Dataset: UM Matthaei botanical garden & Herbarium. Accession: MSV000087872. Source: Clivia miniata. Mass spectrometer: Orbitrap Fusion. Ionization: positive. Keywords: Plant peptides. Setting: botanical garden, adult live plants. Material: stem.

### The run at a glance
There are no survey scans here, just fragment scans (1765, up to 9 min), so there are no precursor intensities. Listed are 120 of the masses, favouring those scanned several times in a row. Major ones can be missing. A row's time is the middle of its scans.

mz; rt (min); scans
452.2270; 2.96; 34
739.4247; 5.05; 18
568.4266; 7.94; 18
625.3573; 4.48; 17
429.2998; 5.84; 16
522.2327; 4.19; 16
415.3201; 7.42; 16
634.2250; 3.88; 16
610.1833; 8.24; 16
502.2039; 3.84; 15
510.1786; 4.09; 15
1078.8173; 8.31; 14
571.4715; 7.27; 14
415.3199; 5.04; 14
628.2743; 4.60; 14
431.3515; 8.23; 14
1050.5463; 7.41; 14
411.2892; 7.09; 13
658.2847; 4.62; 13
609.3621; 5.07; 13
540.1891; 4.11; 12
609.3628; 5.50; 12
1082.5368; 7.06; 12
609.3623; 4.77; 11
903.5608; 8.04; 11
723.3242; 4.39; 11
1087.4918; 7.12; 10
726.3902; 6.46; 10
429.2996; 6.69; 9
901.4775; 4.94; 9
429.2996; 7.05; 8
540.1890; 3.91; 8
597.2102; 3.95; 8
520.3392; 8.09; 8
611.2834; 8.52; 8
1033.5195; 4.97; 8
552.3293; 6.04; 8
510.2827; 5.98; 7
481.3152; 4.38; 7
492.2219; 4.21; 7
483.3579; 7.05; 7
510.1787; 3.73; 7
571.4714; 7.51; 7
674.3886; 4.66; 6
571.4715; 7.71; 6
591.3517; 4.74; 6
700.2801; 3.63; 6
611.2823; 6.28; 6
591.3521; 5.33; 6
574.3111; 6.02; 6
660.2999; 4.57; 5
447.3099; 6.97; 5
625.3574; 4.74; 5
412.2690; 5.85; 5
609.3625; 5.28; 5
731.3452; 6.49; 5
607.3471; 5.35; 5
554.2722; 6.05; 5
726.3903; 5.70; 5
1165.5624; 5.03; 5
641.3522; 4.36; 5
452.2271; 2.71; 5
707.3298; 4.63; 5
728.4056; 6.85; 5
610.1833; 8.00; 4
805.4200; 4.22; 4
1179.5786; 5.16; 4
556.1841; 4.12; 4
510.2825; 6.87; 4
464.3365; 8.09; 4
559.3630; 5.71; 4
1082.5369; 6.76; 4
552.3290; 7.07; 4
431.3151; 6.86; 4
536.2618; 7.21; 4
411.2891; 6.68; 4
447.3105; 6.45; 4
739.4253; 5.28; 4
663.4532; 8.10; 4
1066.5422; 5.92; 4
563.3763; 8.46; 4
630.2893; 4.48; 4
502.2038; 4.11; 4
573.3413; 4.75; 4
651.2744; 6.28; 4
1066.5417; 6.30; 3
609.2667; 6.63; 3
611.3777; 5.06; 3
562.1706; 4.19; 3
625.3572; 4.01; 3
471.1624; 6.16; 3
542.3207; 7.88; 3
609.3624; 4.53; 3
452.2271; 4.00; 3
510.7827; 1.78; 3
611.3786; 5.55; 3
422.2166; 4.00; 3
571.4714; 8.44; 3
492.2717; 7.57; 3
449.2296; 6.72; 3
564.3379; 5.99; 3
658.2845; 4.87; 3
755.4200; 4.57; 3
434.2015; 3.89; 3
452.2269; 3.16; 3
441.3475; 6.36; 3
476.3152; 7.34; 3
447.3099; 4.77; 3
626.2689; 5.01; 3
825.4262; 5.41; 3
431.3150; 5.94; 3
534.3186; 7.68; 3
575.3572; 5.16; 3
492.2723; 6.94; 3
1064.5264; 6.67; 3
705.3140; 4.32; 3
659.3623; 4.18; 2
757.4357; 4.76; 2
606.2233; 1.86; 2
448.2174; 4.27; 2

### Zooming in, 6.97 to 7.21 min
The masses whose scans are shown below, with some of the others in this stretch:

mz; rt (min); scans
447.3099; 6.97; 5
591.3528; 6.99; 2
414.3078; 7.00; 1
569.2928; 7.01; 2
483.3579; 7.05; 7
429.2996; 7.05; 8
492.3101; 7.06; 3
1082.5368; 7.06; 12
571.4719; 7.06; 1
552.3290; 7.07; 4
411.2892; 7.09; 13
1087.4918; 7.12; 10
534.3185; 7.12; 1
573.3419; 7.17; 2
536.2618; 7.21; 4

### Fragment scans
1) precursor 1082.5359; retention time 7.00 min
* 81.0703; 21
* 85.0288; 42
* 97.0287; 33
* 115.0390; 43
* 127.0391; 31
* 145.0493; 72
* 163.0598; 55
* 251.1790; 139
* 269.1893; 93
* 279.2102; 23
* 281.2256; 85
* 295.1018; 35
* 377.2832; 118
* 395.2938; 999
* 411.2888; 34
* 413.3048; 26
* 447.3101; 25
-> Likely formula C50H80O24 ([M+NH4]+, ion C50H84NO24+).
Assigned peaks:
85.0288 C4H5O2+
115.0390 C5H7O3+
145.0493 C6H9O4+
163.0598 C6H11O5+
251.1790 C19H23+
269.1893 C19H25O+
281.2256 C21H29+
377.2832 C27H37O+
395.2938 C27H39O2+

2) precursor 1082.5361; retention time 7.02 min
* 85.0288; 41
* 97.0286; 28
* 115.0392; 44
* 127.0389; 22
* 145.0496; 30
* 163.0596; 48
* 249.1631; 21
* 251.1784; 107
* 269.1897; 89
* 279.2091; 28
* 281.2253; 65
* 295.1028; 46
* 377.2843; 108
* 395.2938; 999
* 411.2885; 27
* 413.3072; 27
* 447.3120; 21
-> Likely formula C50H80O24 ([M+NH4]+, ion C50H84NO24+).
Assigned peaks:
85.0288 C4H5O2+
115.0392 C5H7O3+
163.0596 C6H11O5+
251.1784 C19H23+
269.1897 C19H25O+
281.2253 C21H29+
295.1028 C11H19O9+
377.2843 C27H37O+
395.2938 C27H39O2+

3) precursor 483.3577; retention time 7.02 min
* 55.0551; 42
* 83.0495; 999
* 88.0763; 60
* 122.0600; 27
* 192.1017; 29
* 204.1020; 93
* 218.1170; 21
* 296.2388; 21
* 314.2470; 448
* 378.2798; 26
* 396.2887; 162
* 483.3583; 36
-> Composition C30H47N2O3+; not identified further.
Assigned peaks:
55.0551 C4H7+
83.0495 C5H7O+
88.0763 C4H10NO+
204.1020 C12H14NO2+
314.2470 C21H32NO+
396.2887 C26H38NO2+
483.3583 C30H47N2O3+ (precursor)

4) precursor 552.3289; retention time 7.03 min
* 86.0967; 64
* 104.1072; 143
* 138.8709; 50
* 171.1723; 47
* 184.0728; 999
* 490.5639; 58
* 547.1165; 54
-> Tentatively the lipid LPC 18:2;O2 (C26H50NO9P, [M+H]+).
Assigned peaks:
86.0967 C5H12N+
104.1072 C5H14NO+
184.0728 C5H15NO4P+

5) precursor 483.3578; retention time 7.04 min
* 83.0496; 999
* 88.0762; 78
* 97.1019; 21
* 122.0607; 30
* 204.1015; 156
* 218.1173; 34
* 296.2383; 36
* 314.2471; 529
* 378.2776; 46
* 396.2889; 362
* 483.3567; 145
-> Composition C30H47N2O3+; not identified further.
Assigned peaks:
83.0496 C5H7O+
88.0762 C4H10NO+
204.1015 C12H14NO2+
314.2471 C21H32NO+
378.2776 C26H36NO+
396.2889 C26H38NO2+
483.3567 C30H47N2O3+ (precursor)

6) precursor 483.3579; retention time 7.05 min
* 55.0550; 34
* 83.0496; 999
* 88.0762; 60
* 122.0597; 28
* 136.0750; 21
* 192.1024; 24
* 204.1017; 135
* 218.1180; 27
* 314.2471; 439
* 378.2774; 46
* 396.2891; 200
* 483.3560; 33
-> Composition C30H47N2O3+; not identified further.
Assigned peaks:
83.0496 C5H7O+
88.0762 C4H10NO+
204.1017 C12H14NO2+
314.2471 C21H32NO+
396.2891 C26H38NO2+
483.3560 C30H47N2O3+ (precursor)

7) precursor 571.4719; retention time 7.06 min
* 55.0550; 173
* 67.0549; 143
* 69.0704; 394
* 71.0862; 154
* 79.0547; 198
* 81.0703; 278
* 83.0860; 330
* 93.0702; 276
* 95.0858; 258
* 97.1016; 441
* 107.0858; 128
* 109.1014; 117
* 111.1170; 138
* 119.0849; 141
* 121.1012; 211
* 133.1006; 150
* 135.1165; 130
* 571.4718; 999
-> Ion formula probably C37H63O4+.
Assigned peaks:
55.0550 C4H7+
67.0549 C5H7+
69.0704 C5H9+
71.0862 C5H11+
79.0547 C6H7+
81.0703 C6H9+
83.0860 C6H11+
93.0702 C7H9+
95.0858 C7H11+
97.1016 C7H13+
107.0858 C8H11+
109.1014 C8H13+
111.1170 C8H15+
119.0849 C9H11+
121.1012 C9H13+
133.1006 C10H13+
135.1165 C10H15+
571.4718 C37H63O4+ (precursor)

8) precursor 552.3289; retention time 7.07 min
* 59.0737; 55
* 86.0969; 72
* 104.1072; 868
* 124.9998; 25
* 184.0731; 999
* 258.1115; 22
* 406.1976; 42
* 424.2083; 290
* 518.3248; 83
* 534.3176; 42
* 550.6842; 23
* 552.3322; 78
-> Tentatively the lipid LPC 18:2;O2 (C26H50NO9P, [M+H]+).
Assigned peaks:
86.0969 C5H12N+
104.1072 C5H14NO+
184.0731 C5H15NO4P+
406.1976 C18H33NO7P+
424.2083 C18H35NO8P+
534.3176 C26H49NO8P+
552.3322 C26H51NO9P+ (precursor)

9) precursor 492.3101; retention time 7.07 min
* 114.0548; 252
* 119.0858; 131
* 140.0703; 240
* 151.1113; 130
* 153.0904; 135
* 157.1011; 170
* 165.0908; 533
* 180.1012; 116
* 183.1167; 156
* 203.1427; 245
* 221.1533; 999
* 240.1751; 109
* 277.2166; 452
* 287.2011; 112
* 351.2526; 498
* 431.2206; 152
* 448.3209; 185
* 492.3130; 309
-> Mass differences fit CO2 to 448.3209. Candidate ion formulas, none certain: C31H42NO4+, score 0.68. If right, neutral C31H41NO4, [M+H]+. Under C31H42NO4+: peaks explained: 448.3209 C30H42NO2+, 351.2526 C21H35O4+, 287.2011 C19H27O2+, 277.2166 C18H29O2+, 240.1751 C17H22N+, 221.1533 C14H21O2+, 203.1427 C14H19O+, 183.1167 C14H15+, 180.1012 C10H14NO2+, 165.0908 C10H13O2+, 157.1011 C12H13+, 153.0904 C9H13O2+, 151.1113 C10H15O+, 140.0703 C7H10NO2+, 119.0858 C9H11+, 114.0548 C5H8NO2+.

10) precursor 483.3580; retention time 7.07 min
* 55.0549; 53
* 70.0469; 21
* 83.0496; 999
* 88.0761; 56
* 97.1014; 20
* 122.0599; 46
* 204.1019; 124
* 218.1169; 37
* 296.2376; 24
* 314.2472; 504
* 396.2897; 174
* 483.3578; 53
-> Composition C30H47N2O3+; not identified further.
Assigned peaks:
55.0549 C4H7+
83.0496 C5H7O+
88.0761 C4H10NO+
122.0599 C7H8NO+
204.1019 C12H14NO2+
314.2472 C21H32NO+
396.2897 C26H38NO2+
483.3578 C30H47N2O3+ (precursor)

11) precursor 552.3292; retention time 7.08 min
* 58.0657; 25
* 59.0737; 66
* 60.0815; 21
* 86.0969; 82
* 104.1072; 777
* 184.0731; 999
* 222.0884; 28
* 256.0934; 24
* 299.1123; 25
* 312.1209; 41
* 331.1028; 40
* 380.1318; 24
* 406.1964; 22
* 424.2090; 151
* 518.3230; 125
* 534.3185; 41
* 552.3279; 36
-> Tentatively the lipid LPC 18:2;O2 (C26H50NO9P, [M+H]+).
Assigned peaks:
86.0969 C5H12N+
104.1072 C5H14NO+
184.0731 C5H15NO4P+
312.1209 C11H23NO7P+
424.2090 C18H35NO8P+
534.3185 C26H49NO8P+
552.3279 C26H51NO9P+ (precursor)

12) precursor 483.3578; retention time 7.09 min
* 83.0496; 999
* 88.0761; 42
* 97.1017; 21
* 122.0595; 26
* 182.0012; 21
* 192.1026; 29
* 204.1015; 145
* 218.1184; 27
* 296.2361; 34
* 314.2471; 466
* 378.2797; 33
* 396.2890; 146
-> Composition C30H47N2O3+; not identified further.
Assigned peaks:
83.0496 C5H7O+
88.0761 C4H10NO+
204.1015 C12H14NO2+
314.2471 C21H32NO+
396.2890 C26H38NO2+

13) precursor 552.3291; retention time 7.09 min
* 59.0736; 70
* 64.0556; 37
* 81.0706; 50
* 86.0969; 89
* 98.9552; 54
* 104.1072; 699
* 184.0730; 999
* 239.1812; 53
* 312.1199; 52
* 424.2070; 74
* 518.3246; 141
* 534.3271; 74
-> Tentatively the lipid LPC 18:2;O2 (C26H50NO9P, [M+H]+).
Assigned peaks:
81.0706 C6H9+
86.0969 C5H12N+
104.1072 C5H14NO+
184.0730 C5H15NO4P+
312.1199 C11H23NO7P+

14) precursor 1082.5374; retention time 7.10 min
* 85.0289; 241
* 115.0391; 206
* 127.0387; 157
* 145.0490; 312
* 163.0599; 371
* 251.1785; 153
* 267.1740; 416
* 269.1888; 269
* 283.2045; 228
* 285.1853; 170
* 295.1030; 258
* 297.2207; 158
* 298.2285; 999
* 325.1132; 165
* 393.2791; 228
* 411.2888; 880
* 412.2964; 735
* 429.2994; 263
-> Likely formula C50H80O24 ([M+NH4]+, ion C50H84NO24+).
Assigned peaks:
85.0289 C4H5O2+
115.0391 C5H7O3+
127.0387 C6H7O3+
145.0490 C6H9O4+
163.0599 C6H11O5+
251.1785 C19H23+
267.1740 C19H23O+
283.2045 C20H27O+
285.1853 C19H25O2+
295.1030 C11H19O9+
297.2207 C21H29O+
298.2285 C21H30O+•
325.1132 C12H21O10+
393.2791 C27H37O2+
411.2888 C27H39O3+
412.2964 C27H40O3+•
429.2994 C27H41O4+

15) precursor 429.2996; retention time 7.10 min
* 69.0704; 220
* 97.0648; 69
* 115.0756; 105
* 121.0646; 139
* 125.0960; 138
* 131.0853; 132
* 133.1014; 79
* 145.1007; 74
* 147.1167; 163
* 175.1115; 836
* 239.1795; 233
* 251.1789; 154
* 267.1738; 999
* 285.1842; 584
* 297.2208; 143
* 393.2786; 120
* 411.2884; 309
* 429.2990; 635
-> Composition C27H41O4+; not identified further.
Assigned peaks:
69.0704 C5H9+
97.0648 C6H9O+
115.0756 C6H11O2+
121.0646 C8H9O+
125.0960 C8H13O+
131.0853 C10H11+
133.1014 C10H13+
145.1007 C11H13+
147.1167 C11H15+
175.1115 C12H15O+
239.1795 C18H23+
251.1789 C19H23+
267.1738 C19H23O+
285.1842 C19H25O2+
297.2208 C21H29O+
393.2786 C27H37O2+
411.2884 C27H39O3+
429.2990 C27H41O4+ (precursor)

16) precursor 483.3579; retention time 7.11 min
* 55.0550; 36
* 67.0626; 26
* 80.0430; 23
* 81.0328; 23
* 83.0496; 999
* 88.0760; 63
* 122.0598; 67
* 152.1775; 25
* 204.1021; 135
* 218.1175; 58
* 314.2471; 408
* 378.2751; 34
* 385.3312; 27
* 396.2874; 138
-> Composition C30H47N2O3+; not identified further.
Assigned peaks:
83.0496 C5H7O+
88.0760 C4H10NO+
122.0598 C7H8NO+
204.1021 C12H14NO2+
218.1175 C13H16NO2+
314.2471 C21H32NO+

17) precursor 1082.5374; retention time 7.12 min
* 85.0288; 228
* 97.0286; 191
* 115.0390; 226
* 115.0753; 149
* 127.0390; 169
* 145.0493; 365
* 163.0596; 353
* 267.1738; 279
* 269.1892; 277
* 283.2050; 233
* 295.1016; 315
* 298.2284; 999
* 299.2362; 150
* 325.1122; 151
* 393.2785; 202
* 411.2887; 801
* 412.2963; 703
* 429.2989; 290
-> Likely formula C50H80O24 ([M+NH4]+, ion C50H84NO24+).
Assigned peaks:
85.0288 C4H5O2+
97.0286 C5H5O2+
115.0390 C5H7O3+
115.0753 C6H11O2+
127.0390 C6H7O3+
145.0493 C6H9O4+
163.0596 C6H11O5+
267.1738 C19H23O+
269.1892 C19H25O+
283.2050 C20H27O+
295.1016 C11H19O9+
298.2284 C21H30O+•
299.2362 C21H31O+
325.1122 C12H21O10+
393.2785 C27H37O2+
411.2887 C27H39O3+
412.2963 C27H40O3+•
429.2989 C27H41O4+

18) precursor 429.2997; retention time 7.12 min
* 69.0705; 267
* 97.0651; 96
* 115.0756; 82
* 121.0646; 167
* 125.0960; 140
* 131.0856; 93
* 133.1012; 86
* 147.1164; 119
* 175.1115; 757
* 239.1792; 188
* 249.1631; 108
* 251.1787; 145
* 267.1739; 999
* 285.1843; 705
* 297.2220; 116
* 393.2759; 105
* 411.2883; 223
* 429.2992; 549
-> Composition C27H41O4+; not identified further.
Assigned peaks:
69.0705 C5H9+
97.0651 C6H9O+
115.0756 C6H11O2+
121.0646 C8H9O+
125.0960 C8H13O+
131.0856 C10H11+
133.1012 C10H13+
147.1164 C11H15+
175.1115 C12H15O+
239.1792 C18H23+
251.1787 C19H23+
267.1739 C19H23O+
285.1843 C19H25O2+
297.2220 C21H29O+
411.2883 C27H39O3+
429.2992 C27H41O4+ (precursor)

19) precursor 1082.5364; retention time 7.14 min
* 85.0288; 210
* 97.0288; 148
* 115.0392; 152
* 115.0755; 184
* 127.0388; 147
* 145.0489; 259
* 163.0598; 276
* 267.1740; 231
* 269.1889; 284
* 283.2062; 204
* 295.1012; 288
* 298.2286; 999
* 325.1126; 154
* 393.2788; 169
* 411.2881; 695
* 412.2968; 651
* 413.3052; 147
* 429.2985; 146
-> Likely formula C50H80O24 ([M+NH4]+, ion C50H84NO24+).
Assigned peaks:
85.0288 C4H5O2+
97.0288 C5H5O2+
115.0392 C5H7O3+
115.0755 C6H11O2+
127.0388 C6H7O3+
145.0489 C6H9O4+
163.0598 C6H11O5+
267.1740 C19H23O+
269.1889 C19H25O+
283.2062 C20H27O+
295.1012 C11H19O9+
298.2286 C21H30O+•
325.1126 C12H21O10+
393.2788 C27H37O2+
411.2881 C27H39O3+
412.2968 C27H40O3+•
413.3052 C27H41O3+
429.2985 C27H41O4+

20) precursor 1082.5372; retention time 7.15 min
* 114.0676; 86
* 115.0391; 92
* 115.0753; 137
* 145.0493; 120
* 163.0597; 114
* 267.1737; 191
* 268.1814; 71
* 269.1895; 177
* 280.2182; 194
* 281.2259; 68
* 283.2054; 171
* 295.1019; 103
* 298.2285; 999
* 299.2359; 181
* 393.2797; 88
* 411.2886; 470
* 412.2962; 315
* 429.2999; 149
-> Likely formula C50H80O24 ([M+NH4]+, ion C50H84NO24+).
Assigned peaks:
115.0391 C5H7O3+
115.0753 C6H11O2+
145.0493 C6H9O4+
163.0597 C6H11O5+
267.1737 C19H23O+
269.1895 C19H25O+
280.2182 C21H28+•
281.2259 C21H29+
283.2054 C20H27O+
295.1019 C11H19O9+
298.2285 C21H30O+•
299.2359 C21H31O+
393.2797 C27H37O2+
411.2886 C27H39O3+
412.2962 C27H40O3+•
429.2999 C27H41O4+

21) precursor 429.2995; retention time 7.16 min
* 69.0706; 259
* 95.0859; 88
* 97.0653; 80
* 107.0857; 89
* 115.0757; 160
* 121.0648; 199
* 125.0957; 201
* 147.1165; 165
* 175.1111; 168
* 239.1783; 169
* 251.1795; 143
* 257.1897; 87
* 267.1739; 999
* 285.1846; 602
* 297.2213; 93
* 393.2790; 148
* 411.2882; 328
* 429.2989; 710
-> Composition C27H41O4+; not identified further.
Assigned peaks:
69.0706 C5H9+
95.0859 C7H11+
97.0653 C6H9O+
107.0857 C8H11+
115.0757 C6H11O2+
121.0648 C8H9O+
125.0957 C8H13O+
147.1165 C11H15+
175.1111 C12H15O+
251.1795 C19H23+
257.1897 C18H25O+
267.1739 C19H23O+
285.1846 C19H25O2+
297.2213 C21H29O+
393.2790 C27H37O2+
411.2882 C27H39O3+
429.2989 C27H41O4+ (precursor)

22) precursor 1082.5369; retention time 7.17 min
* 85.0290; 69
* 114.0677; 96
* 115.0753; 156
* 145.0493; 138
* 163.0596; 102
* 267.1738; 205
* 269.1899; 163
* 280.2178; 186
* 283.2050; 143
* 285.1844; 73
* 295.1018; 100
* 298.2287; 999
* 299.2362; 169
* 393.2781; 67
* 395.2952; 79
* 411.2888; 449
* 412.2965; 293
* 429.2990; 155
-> Likely formula C50H80O24 ([M+NH4]+, ion C50H84NO24+).
Assigned peaks:
85.0290 C4H5O2+
115.0753 C6H11O2+
145.0493 C6H9O4+
163.0596 C6H11O5+
267.1738 C19H23O+
269.1899 C19H25O+
280.2178 C21H28+•
283.2050 C20H27O+
285.1844 C19H25O2+
295.1018 C11H19O9+
298.2287 C21H30O+•
299.2362 C21H31O+
393.2781 C27H37O2+
395.2952 C27H39O2+
411.2888 C27H39O3+
412.2965 C27H40O3+•
429.2990 C27H41O4+

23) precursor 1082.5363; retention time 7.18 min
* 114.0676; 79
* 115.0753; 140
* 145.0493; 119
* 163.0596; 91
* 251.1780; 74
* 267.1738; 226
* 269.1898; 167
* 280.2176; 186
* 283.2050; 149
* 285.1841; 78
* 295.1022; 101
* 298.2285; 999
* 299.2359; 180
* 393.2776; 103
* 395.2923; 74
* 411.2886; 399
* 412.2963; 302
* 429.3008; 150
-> Likely formula C50H80O24 ([M+NH4]+, ion C50H84NO24+).
Assigned peaks:
115.0753 C6H11O2+
145.0493 C6H9O4+
163.0596 C6H11O5+
267.1738 C19H23O+
269.1898 C19H25O+
280.2176 C21H28+•
283.2050 C20H27O+
285.1841 C19H25O2+
295.1022 C11H19O9+
298.2285 C21H30O+•
299.2359 C21H31O+
393.2776 C27H37O2+
411.2886 C27H39O3+
412.2963 C27H40O3+•
429.3008 C27H41O4+

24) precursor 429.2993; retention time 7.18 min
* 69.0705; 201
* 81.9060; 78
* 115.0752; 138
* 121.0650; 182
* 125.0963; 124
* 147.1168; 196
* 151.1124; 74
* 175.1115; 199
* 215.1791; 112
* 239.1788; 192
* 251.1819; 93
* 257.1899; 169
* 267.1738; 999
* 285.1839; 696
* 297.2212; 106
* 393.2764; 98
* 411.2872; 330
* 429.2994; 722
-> Likely formula C27H40O4 ([M+H]+, ion C27H41O4+).
Possible structures for C27H40O4 [M+H]+ (probability):
CC1CCC2(OC1)OC1CC3C4CCC5=CC(O)CCC5(C)C4C(=O)CC3(C)C1C2C 8%
CC1CCC2(OC1)OC1CC3C4CC(O)C5=CC(=O)CCC5(C)C4CCC3(C)C1C2C 3%
not listed 89%
Assigned peaks:
69.0705 C5H9+
115.0752 C6H11O2+
121.0650 C8H9O+
125.0963 C8H13O+
147.1168 C11H15+
151.1124 C10H15O+
175.1115 C12H15O+
215.1791 C16H23+
239.1788 C18H23+
257.1899 C18H25O+
267.1738 C19H23O+
285.1839 C19H25O2+
297.2212 C21H29O+
429.2994 C27H41O4+ (precursor)

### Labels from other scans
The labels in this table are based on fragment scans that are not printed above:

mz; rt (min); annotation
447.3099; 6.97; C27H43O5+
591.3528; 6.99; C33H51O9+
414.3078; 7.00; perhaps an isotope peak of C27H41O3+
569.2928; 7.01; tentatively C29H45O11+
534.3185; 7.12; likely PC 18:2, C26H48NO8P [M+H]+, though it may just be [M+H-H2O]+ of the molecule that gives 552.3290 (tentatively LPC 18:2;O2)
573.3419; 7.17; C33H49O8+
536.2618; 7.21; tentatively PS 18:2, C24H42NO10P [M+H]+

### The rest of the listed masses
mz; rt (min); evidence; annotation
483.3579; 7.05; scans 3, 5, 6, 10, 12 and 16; C30H47N2O3+
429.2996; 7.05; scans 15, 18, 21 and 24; probably C27H40O4 [M+H]+
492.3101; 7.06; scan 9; no label
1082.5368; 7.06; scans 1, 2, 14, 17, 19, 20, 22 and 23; probably C50H80O24 [M+NH4]+
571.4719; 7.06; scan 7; tentatively C37H63O4+
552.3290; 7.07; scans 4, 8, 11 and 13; tentatively LPC 18:2;O2, C26H50NO9P [M+H]+
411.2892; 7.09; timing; probably [M+H-H2O]+ of the molecule that gives 429.2996 (C27H40O4)
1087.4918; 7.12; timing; probably [M+Na]+ of the molecule that gives 1082.5368 (C50H80O24)

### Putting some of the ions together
- At 7.05 min, 2 masses probably come from one molecule, C27H40O4: 429.2996 [M+H]+ and 411.2892 [M+H-H2O]+.
- At 7.06 min, 2 masses probably come from one molecule, C50H80O24: 1082.5368 [M+NH4]+ and 1087.4918 [M+Na]+.